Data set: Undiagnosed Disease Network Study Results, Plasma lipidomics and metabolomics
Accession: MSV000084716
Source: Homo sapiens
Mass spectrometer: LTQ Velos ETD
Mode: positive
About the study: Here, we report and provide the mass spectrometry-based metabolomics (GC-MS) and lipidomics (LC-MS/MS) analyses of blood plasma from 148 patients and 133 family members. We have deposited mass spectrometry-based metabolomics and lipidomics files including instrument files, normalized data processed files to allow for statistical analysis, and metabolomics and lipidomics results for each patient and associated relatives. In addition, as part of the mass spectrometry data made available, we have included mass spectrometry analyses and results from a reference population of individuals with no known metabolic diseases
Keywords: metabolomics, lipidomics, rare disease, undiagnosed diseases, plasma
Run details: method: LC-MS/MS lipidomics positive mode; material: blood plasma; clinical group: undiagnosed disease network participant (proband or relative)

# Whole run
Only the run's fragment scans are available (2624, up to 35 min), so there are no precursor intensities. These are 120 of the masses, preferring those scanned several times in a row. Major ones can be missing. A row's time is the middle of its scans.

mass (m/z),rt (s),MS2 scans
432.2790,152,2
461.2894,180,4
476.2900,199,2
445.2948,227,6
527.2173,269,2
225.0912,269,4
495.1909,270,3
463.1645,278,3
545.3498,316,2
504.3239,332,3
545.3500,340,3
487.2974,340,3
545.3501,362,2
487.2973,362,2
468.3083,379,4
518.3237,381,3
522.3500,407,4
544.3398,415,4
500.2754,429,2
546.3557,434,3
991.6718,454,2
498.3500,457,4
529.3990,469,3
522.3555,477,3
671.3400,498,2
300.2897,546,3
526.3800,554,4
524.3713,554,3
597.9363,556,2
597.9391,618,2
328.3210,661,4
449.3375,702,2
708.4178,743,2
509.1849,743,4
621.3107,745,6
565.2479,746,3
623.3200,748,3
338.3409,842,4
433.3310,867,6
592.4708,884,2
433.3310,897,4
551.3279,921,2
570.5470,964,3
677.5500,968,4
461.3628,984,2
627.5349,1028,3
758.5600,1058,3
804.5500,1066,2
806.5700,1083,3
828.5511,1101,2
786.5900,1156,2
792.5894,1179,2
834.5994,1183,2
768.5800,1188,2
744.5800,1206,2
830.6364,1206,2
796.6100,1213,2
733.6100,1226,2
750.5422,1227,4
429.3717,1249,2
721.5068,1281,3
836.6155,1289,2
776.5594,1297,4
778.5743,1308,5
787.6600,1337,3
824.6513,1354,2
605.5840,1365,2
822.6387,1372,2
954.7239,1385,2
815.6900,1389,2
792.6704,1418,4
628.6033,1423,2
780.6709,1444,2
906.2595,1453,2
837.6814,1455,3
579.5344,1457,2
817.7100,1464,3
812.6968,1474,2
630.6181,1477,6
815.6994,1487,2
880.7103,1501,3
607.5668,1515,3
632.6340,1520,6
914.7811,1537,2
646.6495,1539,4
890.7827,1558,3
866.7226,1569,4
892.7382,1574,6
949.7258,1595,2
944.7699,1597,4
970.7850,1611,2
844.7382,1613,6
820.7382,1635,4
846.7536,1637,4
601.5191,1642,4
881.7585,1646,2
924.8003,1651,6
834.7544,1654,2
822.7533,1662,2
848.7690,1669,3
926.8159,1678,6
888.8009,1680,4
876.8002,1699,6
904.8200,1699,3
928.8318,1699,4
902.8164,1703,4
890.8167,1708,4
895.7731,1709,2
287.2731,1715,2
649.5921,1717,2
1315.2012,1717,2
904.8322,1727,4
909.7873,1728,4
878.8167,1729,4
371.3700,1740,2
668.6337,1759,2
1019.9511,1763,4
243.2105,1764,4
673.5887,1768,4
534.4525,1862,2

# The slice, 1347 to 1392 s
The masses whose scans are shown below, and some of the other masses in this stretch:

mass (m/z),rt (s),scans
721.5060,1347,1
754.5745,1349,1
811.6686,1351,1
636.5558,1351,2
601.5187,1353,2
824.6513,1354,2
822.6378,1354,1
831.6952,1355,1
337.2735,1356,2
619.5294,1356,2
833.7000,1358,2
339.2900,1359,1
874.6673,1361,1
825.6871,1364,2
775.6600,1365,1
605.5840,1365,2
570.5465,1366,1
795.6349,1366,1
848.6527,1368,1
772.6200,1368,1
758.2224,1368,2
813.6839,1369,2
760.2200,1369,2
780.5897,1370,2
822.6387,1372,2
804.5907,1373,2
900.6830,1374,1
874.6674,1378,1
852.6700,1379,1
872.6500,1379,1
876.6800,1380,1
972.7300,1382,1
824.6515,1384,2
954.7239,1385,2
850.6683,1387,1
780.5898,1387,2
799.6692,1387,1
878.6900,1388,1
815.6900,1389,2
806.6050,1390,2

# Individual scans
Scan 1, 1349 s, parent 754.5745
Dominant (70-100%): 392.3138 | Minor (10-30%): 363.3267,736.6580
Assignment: Best ion formula, uncertain: C43H81NO7P+. A better scan would help confirm this.

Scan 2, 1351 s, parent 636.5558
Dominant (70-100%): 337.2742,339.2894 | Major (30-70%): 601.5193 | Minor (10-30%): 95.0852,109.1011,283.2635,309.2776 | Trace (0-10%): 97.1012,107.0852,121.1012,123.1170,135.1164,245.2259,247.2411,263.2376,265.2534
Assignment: The fragments point to diacylglycerol: DG 18:1_18:2, C39H70O5, [M+NH4]+.
Assigned peaks: m/z 95.0852 C7H11+; m/z 97.1012 C7H13+; m/z 107.0852 C8H11+; m/z 109.1011 C8H13+; m/z 121.1012 C9H13+; m/z 123.1170 C9H15+; m/z 135.1164 C10H15+; m/z 245.2259 C18H29+; m/z 263.2376 C18H31O+; m/z 265.2534 C18H33O+; m/z 283.2635 C18H35O2+; m/z 309.2776 C20H37O2+; m/z 337.2742 C21H37O3+; m/z 339.2894 C21H39O3+; m/z 601.5193 C39H69O4+ (loss of H2O + NH3)

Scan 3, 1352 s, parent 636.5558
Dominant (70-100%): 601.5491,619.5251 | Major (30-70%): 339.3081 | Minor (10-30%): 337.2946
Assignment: Reads as inorganic or metal-containing ion. Confidence 0.80.

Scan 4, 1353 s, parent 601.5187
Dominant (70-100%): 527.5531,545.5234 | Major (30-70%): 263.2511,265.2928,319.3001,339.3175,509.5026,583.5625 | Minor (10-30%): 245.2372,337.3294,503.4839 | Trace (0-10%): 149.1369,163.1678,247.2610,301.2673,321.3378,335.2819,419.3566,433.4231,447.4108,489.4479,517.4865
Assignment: Elutes with scan 2, and together they fit one molecule, C39H70O5, as [M+NH4]+ there and [M+H-H2O]+ here. The ion is then C39H69O4+.

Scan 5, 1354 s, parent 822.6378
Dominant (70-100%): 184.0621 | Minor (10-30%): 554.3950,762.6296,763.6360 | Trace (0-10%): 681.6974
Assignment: Best ion formula, uncertain: C48H89NO7P+. A better scan would help confirm this.

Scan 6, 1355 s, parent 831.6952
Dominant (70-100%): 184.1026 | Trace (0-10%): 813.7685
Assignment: Best ion formula, uncertain: C47H96N2O7P+. A better scan would help confirm this.

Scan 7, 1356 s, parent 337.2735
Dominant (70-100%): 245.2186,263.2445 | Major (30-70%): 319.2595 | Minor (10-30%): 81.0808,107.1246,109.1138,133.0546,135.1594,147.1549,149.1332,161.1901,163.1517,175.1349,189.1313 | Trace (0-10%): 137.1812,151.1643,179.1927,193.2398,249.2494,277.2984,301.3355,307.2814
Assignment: Best ion formula, uncertain: C21H37O3+.

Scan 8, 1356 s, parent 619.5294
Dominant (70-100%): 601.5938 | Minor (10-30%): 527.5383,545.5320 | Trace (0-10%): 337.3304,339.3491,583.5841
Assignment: Elutes with scan 2, and the two masses fit one molecule, C39H70O5, as [M+NH4]+ there and [M+H]+ here. So this ion is probably C39H71O5+.

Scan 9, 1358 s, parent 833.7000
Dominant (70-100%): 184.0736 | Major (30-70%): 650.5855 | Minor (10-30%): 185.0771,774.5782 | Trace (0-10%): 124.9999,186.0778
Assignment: Best ion formula, uncertain: C47H96N2O7P+. What was isolated is the M+2 isotope of that ion. Confidence 0.68.

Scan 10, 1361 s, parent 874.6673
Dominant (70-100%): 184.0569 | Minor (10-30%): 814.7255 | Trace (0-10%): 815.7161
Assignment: Best ion formula, uncertain: C52H93NO7P+. A better scan would help confirm this.

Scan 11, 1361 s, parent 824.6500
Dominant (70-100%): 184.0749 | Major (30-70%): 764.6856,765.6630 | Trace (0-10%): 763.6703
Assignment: Best ion formula, uncertain: C48H91NO7P+. A better scan would help confirm this. Confidence 0.73.
Assigned peaks: m/z 184.0749 C12H10NO+

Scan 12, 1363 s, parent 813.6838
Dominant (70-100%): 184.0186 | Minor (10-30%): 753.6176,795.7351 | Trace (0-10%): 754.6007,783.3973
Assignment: Composition C47H94N2O6P+; not identified further. A better scan would help confirm this.

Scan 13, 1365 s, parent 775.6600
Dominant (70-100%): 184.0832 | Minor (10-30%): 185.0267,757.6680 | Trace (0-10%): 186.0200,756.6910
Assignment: Best ion formula, uncertain: C44H90N2O6P+. What was isolated is the M+2 isotope of that ion.

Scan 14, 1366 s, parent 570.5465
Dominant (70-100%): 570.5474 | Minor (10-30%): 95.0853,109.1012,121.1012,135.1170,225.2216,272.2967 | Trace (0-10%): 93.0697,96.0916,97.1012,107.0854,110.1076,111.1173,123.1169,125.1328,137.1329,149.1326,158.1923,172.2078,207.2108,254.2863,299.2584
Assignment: Best ion formula, uncertain: C35H72NO4+. A better scan would help confirm this. Confidence 0.73.
Assigned peaks: m/z 93.0697 C7H9+; m/z 95.0853 C7H11+; m/z 97.1012 C7H13+; m/z 107.0854 C8H11+; m/z 109.1012 C8H13+; m/z 111.1173 C8H15+; m/z 121.1012 C9H13+; m/z 123.1169 C9H15+; m/z 125.1328 C9H17+; m/z 135.1170 C10H15+; m/z 137.1329 C10H17+; m/z 149.1326 C11H17+; m/z 207.2108 C15H27+; m/z 225.2216 C15H29O+; m/z 299.2584 C18H35O3+; m/z 570.5474 C35H72NO4+ precursor

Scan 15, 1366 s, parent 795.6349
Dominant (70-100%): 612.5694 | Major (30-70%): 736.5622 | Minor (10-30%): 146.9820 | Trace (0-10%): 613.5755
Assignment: C44H89N2NaO6P+; most likely C44H89N2O6P as [M+Na]+. No structure assigned. Confidence 0.78. Class: Sphingolipids.
Assigned peaks: m/z 146.9820 C2H5NaO4P+; m/z 736.5622 C41H80NNaO6P+ (loss of C3H9N)

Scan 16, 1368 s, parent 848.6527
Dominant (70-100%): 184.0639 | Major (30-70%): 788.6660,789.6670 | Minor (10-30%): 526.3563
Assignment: Tentatively the lipid PC O-42:6 (C50H90NO7P, [M+H]+). A better scan would help confirm this. Confidence 0.68.

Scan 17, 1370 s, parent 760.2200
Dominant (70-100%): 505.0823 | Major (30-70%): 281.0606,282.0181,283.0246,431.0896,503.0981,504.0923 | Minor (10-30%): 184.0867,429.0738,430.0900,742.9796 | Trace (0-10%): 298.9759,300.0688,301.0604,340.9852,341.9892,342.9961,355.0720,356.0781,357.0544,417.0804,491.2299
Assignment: Reads as siloxane background ion. A better scan would help confirm this. Confidence 0.93.

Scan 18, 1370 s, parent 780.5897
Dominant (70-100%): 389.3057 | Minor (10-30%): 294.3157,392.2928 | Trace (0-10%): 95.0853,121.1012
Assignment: Composition C45H83NO7P+; not identified further. Confidence 1.00.
Assigned peaks: m/z 95.0853 C7H11+; m/z 121.1012 C9H13+; m/z 294.3157 C20H40N+; m/z 389.3057 C25H41O3+; m/z 392.2928 C20H43NO4P+

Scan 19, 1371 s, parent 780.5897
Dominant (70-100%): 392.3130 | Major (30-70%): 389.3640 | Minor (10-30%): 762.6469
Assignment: Best ion formula, uncertain: C45H83NO7P+.

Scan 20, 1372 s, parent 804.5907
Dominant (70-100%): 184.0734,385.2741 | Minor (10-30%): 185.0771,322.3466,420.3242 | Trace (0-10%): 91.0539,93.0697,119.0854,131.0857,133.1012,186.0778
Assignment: Composition C47H83NO7P+; not identified further. Confidence 1.00. Class: Glycerophospholipids.
Assigned peaks: m/z 91.0539 C7H7+; m/z 93.0697 C7H9+; m/z 119.0854 C9H11+; m/z 131.0857 C10H11+; m/z 133.1012 C10H13+; m/z 184.0734 C5H15NO4P+; m/z 322.3466 C22H44N+; m/z 385.2741 C25H37O3+; m/z 420.3242 C22H47NO4P+

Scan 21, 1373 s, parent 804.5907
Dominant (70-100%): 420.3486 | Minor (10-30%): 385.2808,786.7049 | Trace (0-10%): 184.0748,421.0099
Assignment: Composition C47H83NO7P+; not identified further. Confidence 0.97. Class: Glycerophospholipids. A better scan would help confirm this.
Assigned peaks: m/z 184.0748 C12H10NO+; m/z 420.3486 C26H46NO3+

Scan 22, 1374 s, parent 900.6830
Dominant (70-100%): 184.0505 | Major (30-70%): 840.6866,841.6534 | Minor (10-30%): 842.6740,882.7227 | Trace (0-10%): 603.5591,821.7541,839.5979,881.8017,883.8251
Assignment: Best ion formula, uncertain: C54H95NO7P+. A better scan would help confirm this.

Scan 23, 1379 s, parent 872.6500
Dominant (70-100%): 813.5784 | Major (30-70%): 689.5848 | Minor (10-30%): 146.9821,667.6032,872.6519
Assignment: C50H92NNaO7P+; most likely C50H92NO7P as [M+Na]+. No structure assigned. Confidence 0.97. Class: Glycerophospholipids.
Assigned peaks: m/z 146.9821 C2H5NaO4P+; m/z 667.6032 C45H79O3+; m/z 813.5784 C47H83NaO7P+ (loss of C3H9N); m/z 872.6519 C50H92NNaO7P+ precursor

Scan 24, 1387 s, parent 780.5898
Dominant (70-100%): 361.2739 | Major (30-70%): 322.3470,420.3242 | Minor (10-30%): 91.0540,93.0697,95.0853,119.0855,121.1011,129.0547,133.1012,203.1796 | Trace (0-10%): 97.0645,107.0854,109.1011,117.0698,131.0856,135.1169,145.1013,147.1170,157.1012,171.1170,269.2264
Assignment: Composition C45H83NO7P+; not identified further. Confidence 1.00. Class: Glycerophospholipids.
Assigned peaks: m/z 91.0540 C7H7+; m/z 93.0697 C7H9+; m/z 95.0853 C7H11+; m/z 97.0645 C6H9O+; m/z 107.0854 C8H11+; m/z 109.1011 C8H13+; m/z 117.0698 C9H9+; m/z 119.0855 C9H11+; m/z 121.1011 C9H13+; m/z 129.0547 C6H9O3+; m/z 131.0856 C10H11+; m/z 133.1012 C10H13+; m/z 135.1169 C10H15+; m/z 145.1013 C11H13+; m/z 147.1170 C11H15+; m/z 157.1012 C12H13+; m/z 171.1170 C13H15+; m/z 203.1796 C15H23+; m/z 269.2264 C20H29+; m/z 322.3470 C22H44N+; m/z 361.2739 C23H37O3+; m/z 420.3242 C22H47NO4P+

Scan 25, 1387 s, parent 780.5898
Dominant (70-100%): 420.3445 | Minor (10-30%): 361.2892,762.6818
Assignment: Best ion formula, uncertain: C45H83NO7P+. A better scan would help confirm this.

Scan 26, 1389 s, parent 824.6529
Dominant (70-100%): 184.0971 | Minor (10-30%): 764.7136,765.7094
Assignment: Tentatively the lipid PC 40:2 (C48H92NO8P, [M+H-H2O]+). A better scan would help confirm this. Confidence 0.67.
Assigned peaks: m/z 184.0971 C9H14NO3+

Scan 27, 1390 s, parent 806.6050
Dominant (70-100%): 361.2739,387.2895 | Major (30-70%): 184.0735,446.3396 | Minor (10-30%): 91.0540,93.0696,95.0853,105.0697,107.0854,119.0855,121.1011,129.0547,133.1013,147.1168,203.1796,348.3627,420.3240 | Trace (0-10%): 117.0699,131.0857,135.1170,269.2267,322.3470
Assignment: Composition C47H85NO7P+; not identified further. Confidence 0.97. Class: Glycerophospholipids.
Assigned peaks: m/z 91.0540 C7H7+; m/z 93.0696 C7H9+; m/z 95.0853 C7H11+; m/z 105.0697 C8H9+; m/z 107.0854 C8H11+; m/z 117.0699 C9H9+; m/z 119.0855 C9H11+; m/z 121.1011 C9H13+; m/z 129.0547 C6H9O3+; m/z 131.0857 C10H11+; m/z 133.1013 C10H13+; m/z 135.1170 C10H15+; m/z 147.1168 C11H15+; m/z 184.0735 C5H15NO4P+; m/z 203.1796 C15H23+; m/z 269.2267 C20H29+; m/z 322.3470 C22H44N+; m/z 348.3627 C24H46N+; m/z 361.2739 C23H37O3+; m/z 387.2895 C25H39O3+; m/z 420.3240 C22H47NO4P+; m/z 446.3396 C24H49NO4P+

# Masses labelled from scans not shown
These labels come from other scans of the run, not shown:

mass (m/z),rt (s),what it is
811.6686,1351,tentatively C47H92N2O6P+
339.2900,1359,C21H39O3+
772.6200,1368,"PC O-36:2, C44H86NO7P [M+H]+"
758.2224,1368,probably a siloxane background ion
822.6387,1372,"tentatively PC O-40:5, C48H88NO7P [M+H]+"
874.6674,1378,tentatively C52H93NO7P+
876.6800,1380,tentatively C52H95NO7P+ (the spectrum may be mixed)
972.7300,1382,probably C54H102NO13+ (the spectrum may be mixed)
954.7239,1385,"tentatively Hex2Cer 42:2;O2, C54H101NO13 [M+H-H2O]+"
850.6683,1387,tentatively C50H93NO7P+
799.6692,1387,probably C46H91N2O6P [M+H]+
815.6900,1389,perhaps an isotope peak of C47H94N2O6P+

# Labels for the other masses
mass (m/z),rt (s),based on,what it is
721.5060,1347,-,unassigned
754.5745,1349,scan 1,tentatively C43H81NO7P+
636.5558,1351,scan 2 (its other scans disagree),"DG 18:1_18:2, C39H70O5 [M+NH4]+"
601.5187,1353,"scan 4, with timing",probably [M+H-H2O]+ of the molecule that gives 636.5558 (DG 18:1_18:2)
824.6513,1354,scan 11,tentatively C48H91NO7P+
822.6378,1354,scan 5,tentatively C48H89NO7P+
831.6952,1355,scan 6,tentatively C47H96N2O7P+
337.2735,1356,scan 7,tentatively C21H37O3+
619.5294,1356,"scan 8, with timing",probably [M+H]+ of the molecule that gives 636.5558 (DG 18:1_18:2)
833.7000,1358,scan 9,perhaps an isotope peak of C47H96N2O7P+
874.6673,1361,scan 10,tentatively C52H93NO7P+
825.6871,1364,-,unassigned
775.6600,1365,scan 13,perhaps an isotope peak of C44H90N2O6P+
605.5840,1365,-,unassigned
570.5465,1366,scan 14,tentatively C35H72NO4+
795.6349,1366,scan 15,probably C44H89N2O6P [M+Na]+
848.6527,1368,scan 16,"tentatively PC O-42:6, C50H90NO7P [M+H]+"
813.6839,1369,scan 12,probably C47H94N2O6P+
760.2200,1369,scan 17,probably a siloxane background ion
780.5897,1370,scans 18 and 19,C45H83NO7P+
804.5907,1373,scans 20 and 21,C47H83NO7P+
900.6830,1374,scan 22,tentatively C54H95NO7P+
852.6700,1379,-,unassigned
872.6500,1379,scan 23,probably C50H92NO7P [M+Na]+
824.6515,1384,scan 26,"tentatively PC 40:2, C48H92NO8P [M+H-H2O]+"
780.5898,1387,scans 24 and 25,C45H83NO7P+
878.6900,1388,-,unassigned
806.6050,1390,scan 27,C47H85NO7P+

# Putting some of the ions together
- At 1351 s, 3 masses probably come from one molecule, DG 18:1_18:2 (C39H70O5): 636.5558 [M+NH4]+, 619.5294 [M+H]+ and 601.5187 [M+H-H2O]+.